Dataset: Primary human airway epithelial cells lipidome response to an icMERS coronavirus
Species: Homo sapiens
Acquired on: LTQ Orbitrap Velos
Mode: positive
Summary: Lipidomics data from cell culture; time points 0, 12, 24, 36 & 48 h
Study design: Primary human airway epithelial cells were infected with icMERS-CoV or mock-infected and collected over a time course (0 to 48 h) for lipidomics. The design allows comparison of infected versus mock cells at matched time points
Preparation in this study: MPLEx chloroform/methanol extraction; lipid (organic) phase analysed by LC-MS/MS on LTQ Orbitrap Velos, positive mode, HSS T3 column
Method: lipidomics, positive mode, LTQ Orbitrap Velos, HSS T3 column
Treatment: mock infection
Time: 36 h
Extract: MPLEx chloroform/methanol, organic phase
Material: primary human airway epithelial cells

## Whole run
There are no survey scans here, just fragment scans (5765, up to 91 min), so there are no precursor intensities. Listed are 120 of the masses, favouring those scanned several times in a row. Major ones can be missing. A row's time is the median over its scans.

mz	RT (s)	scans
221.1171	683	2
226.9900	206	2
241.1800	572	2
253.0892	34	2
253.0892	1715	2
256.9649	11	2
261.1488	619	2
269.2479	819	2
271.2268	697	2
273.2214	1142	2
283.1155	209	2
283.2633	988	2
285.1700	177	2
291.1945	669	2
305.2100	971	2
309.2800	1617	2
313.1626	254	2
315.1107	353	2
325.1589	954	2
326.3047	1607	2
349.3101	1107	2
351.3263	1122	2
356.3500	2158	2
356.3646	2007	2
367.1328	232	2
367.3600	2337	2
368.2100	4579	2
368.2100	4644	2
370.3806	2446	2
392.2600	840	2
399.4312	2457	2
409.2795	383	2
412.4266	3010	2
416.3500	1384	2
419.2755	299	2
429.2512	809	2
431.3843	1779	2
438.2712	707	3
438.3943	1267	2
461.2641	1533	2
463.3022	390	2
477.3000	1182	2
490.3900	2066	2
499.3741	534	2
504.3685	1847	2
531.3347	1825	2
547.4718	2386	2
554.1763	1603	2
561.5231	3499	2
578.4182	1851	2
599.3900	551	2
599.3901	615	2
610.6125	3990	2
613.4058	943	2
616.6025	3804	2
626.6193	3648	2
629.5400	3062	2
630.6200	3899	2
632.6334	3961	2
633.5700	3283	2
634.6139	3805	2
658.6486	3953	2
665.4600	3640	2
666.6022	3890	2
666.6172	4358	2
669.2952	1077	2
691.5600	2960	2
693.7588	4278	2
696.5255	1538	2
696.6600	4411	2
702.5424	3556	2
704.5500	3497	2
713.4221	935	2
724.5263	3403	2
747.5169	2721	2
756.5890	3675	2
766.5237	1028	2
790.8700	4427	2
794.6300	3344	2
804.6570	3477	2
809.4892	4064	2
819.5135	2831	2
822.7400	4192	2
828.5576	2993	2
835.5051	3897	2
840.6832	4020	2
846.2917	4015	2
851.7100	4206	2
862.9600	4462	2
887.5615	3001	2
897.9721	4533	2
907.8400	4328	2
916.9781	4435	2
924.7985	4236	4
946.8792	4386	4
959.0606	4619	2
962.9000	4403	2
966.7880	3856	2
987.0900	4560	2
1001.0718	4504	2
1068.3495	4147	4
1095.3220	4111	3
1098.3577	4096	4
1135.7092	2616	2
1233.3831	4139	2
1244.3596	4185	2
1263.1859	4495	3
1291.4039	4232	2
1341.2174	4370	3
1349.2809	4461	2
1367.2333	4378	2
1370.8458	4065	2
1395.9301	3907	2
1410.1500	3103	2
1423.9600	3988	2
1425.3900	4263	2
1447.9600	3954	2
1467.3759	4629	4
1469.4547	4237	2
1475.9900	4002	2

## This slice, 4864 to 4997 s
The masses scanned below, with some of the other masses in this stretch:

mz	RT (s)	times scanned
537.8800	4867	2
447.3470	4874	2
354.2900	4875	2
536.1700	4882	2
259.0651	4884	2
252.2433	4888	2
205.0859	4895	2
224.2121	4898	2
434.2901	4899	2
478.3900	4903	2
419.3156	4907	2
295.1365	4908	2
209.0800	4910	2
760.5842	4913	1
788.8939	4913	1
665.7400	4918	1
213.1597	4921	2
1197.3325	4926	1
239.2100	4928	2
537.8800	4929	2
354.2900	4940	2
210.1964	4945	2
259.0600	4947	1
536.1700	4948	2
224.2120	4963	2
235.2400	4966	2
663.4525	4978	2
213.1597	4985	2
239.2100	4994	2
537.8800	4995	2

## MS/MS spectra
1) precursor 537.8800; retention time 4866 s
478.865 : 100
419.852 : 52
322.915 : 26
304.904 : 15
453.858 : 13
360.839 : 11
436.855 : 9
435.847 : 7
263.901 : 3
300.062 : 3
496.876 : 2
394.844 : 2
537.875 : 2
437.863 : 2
Likely inorganic or metal-containing ion.

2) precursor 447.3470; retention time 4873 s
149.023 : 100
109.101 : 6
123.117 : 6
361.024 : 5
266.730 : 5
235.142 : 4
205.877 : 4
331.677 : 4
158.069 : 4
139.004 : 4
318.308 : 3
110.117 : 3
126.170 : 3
Ion formula probably C28H47O4+. A better scan would help confirm this.
Annotated peaks:
- m/z 149.023 C8H5O3+
- m/z 123.117 C9H15+
- m/z 109.101 C8H13+

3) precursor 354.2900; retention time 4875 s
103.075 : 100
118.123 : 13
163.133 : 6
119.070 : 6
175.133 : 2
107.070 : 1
Low-mass fragments fit 119.070 C5H11O3+, 118.123 C6H16NO+. No formula scored well. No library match.

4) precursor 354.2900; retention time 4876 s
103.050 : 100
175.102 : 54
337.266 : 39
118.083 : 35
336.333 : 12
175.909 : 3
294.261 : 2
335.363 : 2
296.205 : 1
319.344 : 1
Losses from the precursor: NH3 to 337.266. Low-mass fragments fit 103.050 C3H7N2O2+. No formula scored well. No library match.

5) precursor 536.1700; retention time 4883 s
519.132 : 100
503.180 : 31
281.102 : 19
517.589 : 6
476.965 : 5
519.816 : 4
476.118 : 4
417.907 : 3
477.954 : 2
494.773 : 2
Likely siloxane background ion. A better scan would help confirm this.

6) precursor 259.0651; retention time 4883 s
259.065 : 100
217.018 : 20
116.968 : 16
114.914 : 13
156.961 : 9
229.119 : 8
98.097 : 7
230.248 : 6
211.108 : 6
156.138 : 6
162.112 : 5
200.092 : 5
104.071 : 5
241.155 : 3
Losses from the precursor: C3H6 to 217.018. No formula scored well. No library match.

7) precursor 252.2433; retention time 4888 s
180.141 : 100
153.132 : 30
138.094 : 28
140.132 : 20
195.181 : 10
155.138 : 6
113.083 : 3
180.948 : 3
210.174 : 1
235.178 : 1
The ion is C15H30N3+. A better scan would help confirm this. Some main peaks are unassigned, so the spectrum may be mixed.

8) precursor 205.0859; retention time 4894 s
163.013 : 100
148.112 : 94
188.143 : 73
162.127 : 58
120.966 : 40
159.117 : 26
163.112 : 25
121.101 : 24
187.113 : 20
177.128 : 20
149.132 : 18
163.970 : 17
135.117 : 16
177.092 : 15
Ion formula probably C12H13O3+. This spectrum alone may not be enough to confirm it.

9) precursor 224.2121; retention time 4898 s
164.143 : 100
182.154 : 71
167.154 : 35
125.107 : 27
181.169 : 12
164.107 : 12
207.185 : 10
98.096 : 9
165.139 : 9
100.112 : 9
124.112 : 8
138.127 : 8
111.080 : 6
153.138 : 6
Likely formula C13H25N3 ([M+H]+, ion C13H26N3+).
Annotated peaks:
- m/z 207.185 C13H23N2+ (loss of NH3)
- m/z 181.169 C11H21N2+ (loss of C2H5N)
- m/z 167.154 C10H19N2+ (loss of C3H7N)
- m/z 165.139 C10H17N2+ (loss of C3H9N)
- m/z 164.143 C11H18N+ (loss of C2H8N2)
- m/z 153.138 C9H17N2+ (loss of C4H9N)
- m/z 138.127 C9H16N+ (loss of C4H10N2)
- m/z 125.107 C7H13N2+ (loss of C6H13N)
- m/z 124.112 C8H14N+
- m/z 100.112 C6H14N+
- m/z 98.096 C6H12N+
Ranked candidates for C13H25N3 [M+H]+:
- CC(C)C1N2CC3(C)CN1CC(C)(C2)C3N, p=0.11
- other, p=0.89

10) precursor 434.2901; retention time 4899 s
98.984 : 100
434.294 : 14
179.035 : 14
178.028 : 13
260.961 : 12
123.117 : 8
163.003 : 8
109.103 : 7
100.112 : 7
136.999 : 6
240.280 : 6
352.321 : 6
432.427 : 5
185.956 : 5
Ion formula probably C25H40NO5+. A better scan would help confirm this.

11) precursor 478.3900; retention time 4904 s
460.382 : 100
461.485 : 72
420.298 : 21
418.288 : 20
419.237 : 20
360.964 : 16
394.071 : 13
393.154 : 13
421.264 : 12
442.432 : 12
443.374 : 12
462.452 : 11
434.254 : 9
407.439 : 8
Ion formula probably C29H52NO4+.

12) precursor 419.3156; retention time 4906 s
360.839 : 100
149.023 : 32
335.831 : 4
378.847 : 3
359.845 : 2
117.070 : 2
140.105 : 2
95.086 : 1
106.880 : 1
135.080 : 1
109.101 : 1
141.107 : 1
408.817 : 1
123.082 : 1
Ion formula probably C26H43O4+. A better scan would help confirm this. Some main peaks are unassigned, so the spectrum may be mixed.

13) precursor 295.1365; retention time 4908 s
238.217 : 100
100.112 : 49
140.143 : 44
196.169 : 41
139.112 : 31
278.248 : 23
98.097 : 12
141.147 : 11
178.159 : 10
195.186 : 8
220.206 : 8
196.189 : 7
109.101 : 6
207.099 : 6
Low-mass fragments fit 109.101 C8H13+, 100.112 C6H14N+, 98.097 C6H12N+. No formula scored well. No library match.

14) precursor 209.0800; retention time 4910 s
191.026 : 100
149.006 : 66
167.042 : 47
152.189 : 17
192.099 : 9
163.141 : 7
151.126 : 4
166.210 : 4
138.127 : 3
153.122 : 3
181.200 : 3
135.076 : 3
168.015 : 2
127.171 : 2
Ion formula probably C11H13O4+. A better scan would help confirm this. Some main peaks are unassigned, so the spectrum may be mixed.

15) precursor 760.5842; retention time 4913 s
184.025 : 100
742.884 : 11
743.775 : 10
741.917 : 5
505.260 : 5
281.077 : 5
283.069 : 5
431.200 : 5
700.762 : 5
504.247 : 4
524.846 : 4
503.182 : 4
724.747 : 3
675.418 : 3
The ion is C42H83NO8P+. Likely class: Glycerophospholipids.
Annotated peaks:
- m/z 281.077 C10H18O7P+
- m/z 184.025 C7H6NO5+

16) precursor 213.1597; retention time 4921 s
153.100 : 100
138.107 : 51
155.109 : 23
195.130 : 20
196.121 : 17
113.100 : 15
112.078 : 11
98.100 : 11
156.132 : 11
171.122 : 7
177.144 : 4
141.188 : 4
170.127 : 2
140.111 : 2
Ion formula probably C11H21N2O2+. Some main peaks are unassigned, so the spectrum may be mixed.

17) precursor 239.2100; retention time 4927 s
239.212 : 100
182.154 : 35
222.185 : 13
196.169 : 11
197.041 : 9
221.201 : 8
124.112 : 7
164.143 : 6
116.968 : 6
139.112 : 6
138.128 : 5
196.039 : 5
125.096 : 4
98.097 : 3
Likely formula C14H26N2O ([M+H]+, ion C14H27N2O+).
Annotated peaks:
- m/z 239.212 C14H27N2O+ precursor
- m/z 222.185 C14H24NO+ (loss of NH3)
- m/z 221.201 C14H25N2+ (loss of H2O)
- m/z 196.169 C12H22NO+ (loss of C2H5N)
- m/z 182.154 C11H20NO+ (loss of C3H7N)
- m/z 164.143 C11H18N+ (loss of C3H9NO)
- m/z 139.112 C9H15O+
- m/z 138.128 C9H16N+
- m/z 125.096 C8H13O+
- m/z 124.112 C8H14N+
- m/z 98.097 C6H12N+

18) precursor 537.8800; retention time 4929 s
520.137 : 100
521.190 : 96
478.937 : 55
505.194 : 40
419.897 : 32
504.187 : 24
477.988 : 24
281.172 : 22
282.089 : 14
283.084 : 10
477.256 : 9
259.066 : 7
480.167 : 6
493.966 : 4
Likely inorganic or metal-containing ion. A better scan would help confirm this.

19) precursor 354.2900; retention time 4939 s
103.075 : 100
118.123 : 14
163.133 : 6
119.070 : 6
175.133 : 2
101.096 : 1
Low-mass fragments fit 119.070 C5H11O3+, 118.123 C6H16NO+. No formula scored well. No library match.

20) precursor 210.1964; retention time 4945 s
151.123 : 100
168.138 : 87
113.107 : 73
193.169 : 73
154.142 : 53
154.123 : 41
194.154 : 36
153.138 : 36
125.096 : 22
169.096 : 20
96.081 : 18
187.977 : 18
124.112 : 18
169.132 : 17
Likely formula C12H23N3 ([M+H]+, ion C12H24N3+). A better scan would help confirm this.
Annotated peaks:
- m/z 193.169 C12H21N2+ (loss of NH3)
- m/z 153.138 C9H17N2+ (loss of C3H7N)
- m/z 151.123 C9H15N2+ (loss of C3H9N)
- m/z 124.112 C8H14N+ (loss of C4H10N2)
- m/z 113.107 C6H13N2+ (loss of C6H11N)
- m/z 96.081 C6H10N+

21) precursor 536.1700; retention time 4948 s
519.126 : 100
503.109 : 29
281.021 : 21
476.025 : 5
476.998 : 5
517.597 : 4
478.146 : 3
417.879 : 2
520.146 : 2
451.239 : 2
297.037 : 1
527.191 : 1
Likely siloxane background ion. A better scan would help confirm this.

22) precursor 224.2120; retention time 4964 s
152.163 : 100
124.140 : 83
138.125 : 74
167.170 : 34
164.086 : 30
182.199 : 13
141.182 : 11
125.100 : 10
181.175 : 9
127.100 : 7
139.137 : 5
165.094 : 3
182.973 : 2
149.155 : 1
The ion is C13H26N3+. A better scan would help confirm this. Some main peaks are unassigned, so the spectrum may be mixed.

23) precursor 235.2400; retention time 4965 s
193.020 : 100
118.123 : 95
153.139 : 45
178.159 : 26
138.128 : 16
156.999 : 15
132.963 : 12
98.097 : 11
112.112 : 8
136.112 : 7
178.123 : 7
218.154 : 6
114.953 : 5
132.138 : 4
The ion at 118.123 would be the monomer if this is a proton-bound dimer. Low-mass fragments fit 118.123 C6H16NO+. No formula scored well. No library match.

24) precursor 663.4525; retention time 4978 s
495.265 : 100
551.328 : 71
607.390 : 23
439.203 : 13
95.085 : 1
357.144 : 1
[M+H]+ of C42H63O4P, probably Tris(2,4-di-tert-butylphenyl)phosphate, CC(C)(C)c1ccc(OP(=O)(Oc2ccc(C(C)(C)C)cc2C(C)(C)C)Oc2ccc(C(C)(C)C)cc2C(C)(C)C)c(C(C)(C)C)c1. Likely class: Organic phosphoric acids and derivatives.
Annotated peaks:
- m/z 607.390 C38H56O4P+ (loss of C4H8)
- m/z 551.328 C34H48O4P+
- m/z 495.265 C30H40O4P+
- m/z 439.203 C26H32O4P+
Ranked candidates for C42H63O4P [M+H]+:
- Tris(2,4-di-tert-butylphenyl)phosphate, CC(C)(C)c1ccc(OP(=O)(Oc2ccc(C(C)(C)C)cc2C(C)(C)C)Oc2ccc(C(C)(C)C)cc2C(C)(C)C)c(C(C)(C)C)c1, p=0.80
- tris(3,5-ditert-butylphenyl) phosphate, CC(C)(C)c1cc(OP(=O)(Oc2cc(C(C)(C)C)cc(C(C)(C)C)c2)Oc2cc(C(C)(C)C)cc(C(C)(C)C)c2)cc(C(C)(C)C)c1, p=0.04
- other, p=0.16

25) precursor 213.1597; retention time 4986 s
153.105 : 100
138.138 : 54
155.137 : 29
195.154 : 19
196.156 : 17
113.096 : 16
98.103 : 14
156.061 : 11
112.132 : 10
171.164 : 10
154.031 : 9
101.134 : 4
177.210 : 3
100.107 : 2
Ion formula probably C11H21N2O2+. Some main peaks are unassigned, so the spectrum may be mixed.

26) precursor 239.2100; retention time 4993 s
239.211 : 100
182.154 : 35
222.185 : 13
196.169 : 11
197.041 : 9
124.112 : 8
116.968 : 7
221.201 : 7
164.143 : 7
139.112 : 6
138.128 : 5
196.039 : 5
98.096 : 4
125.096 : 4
Likely formula C14H26N2O ([M+H]+, ion C14H27N2O+).
Annotated peaks:
- m/z 239.211 C14H27N2O+ precursor
- m/z 222.185 C14H24NO+ (loss of NH3)
- m/z 221.201 C14H25N2+ (loss of H2O)
- m/z 196.169 C12H22NO+ (loss of C2H5N)
- m/z 182.154 C11H20NO+ (loss of C3H7N)
- m/z 164.143 C11H18N+ (loss of C3H9NO)
- m/z 139.112 C9H15O+
- m/z 138.128 C9H16N+
- m/z 125.096 C8H13O+
- m/z 124.112 C8H14N+
- m/z 98.096 C6H12N+

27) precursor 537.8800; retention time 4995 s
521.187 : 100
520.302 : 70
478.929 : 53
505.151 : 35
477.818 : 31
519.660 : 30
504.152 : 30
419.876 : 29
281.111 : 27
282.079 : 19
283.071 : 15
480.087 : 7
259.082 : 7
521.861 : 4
Likely inorganic or metal-containing ion. A better scan would help confirm this.

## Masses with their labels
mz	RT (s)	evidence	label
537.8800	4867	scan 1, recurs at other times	probably an inorganic or metal-containing ion (perhaps background, or a peak's tail)
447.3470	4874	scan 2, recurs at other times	tentatively C28H47O4+ (perhaps background, or a peak's tail)
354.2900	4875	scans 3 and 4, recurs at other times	not assigned (perhaps background, or a peak's tail)
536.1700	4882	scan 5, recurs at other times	probably a siloxane background ion (perhaps background, or a peak's tail)
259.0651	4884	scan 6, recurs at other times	not assigned (perhaps background, or a peak's tail)
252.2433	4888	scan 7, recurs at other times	probably C15H30N3+ (the spectrum may be mixed) (perhaps background, or a peak's tail)
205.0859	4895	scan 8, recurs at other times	tentatively C12H13O3+ (perhaps background, or a peak's tail)
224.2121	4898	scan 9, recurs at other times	probably C13H25N3 [M+H]+ (perhaps background, or a peak's tail)
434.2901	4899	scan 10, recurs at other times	tentatively C25H40NO5+ (perhaps background, or a peak's tail)
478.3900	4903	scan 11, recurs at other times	tentatively C29H52NO4+ (perhaps background, or a peak's tail)
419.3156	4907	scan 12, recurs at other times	tentatively C26H43O4+ (the spectrum may be mixed) (perhaps background, or a peak's tail)
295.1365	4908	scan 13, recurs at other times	not assigned (perhaps background, or a peak's tail)
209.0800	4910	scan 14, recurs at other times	tentatively C11H13O4+ (the spectrum may be mixed) (perhaps background, or a peak's tail)
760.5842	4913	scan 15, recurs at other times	C42H83NO8P+ (perhaps background, or a peak's tail)
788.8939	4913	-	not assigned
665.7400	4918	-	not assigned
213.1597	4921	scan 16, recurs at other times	tentatively C11H21N2O2+ (the spectrum may be mixed) (perhaps background, or a peak's tail)
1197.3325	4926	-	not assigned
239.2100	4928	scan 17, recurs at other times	probably C14H26N2O [M+H]+ (perhaps background, or a peak's tail)
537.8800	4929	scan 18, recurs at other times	probably an inorganic or metal-containing ion (perhaps background, or a peak's tail)
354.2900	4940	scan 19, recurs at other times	not assigned (perhaps background, or a peak's tail)
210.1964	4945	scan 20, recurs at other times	probably C12H23N3 [M+H]+ (perhaps background, or a peak's tail)
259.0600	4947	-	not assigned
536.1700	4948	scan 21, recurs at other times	probably a siloxane background ion (perhaps background, or a peak's tail)
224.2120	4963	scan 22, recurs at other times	probably C13H26N3+ (the spectrum may be mixed) (perhaps background, or a peak's tail)
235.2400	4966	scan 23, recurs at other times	not assigned (perhaps background, or a peak's tail)
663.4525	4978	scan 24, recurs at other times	likely Tris(2,4-di-tert-butylphenyl)phosphate, C42H63O4P [M+H]+, usually a lab contaminant (perhaps background, or a peak's tail)
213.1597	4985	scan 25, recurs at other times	tentatively C11H21N2O2+ (the spectrum may be mixed) (perhaps background, or a peak's tail)
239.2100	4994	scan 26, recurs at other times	probably C14H26N2O [M+H]+ (perhaps background, or a peak's tail)
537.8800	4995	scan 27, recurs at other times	probably an inorganic or metal-containing ion (perhaps background, or a peak's tail)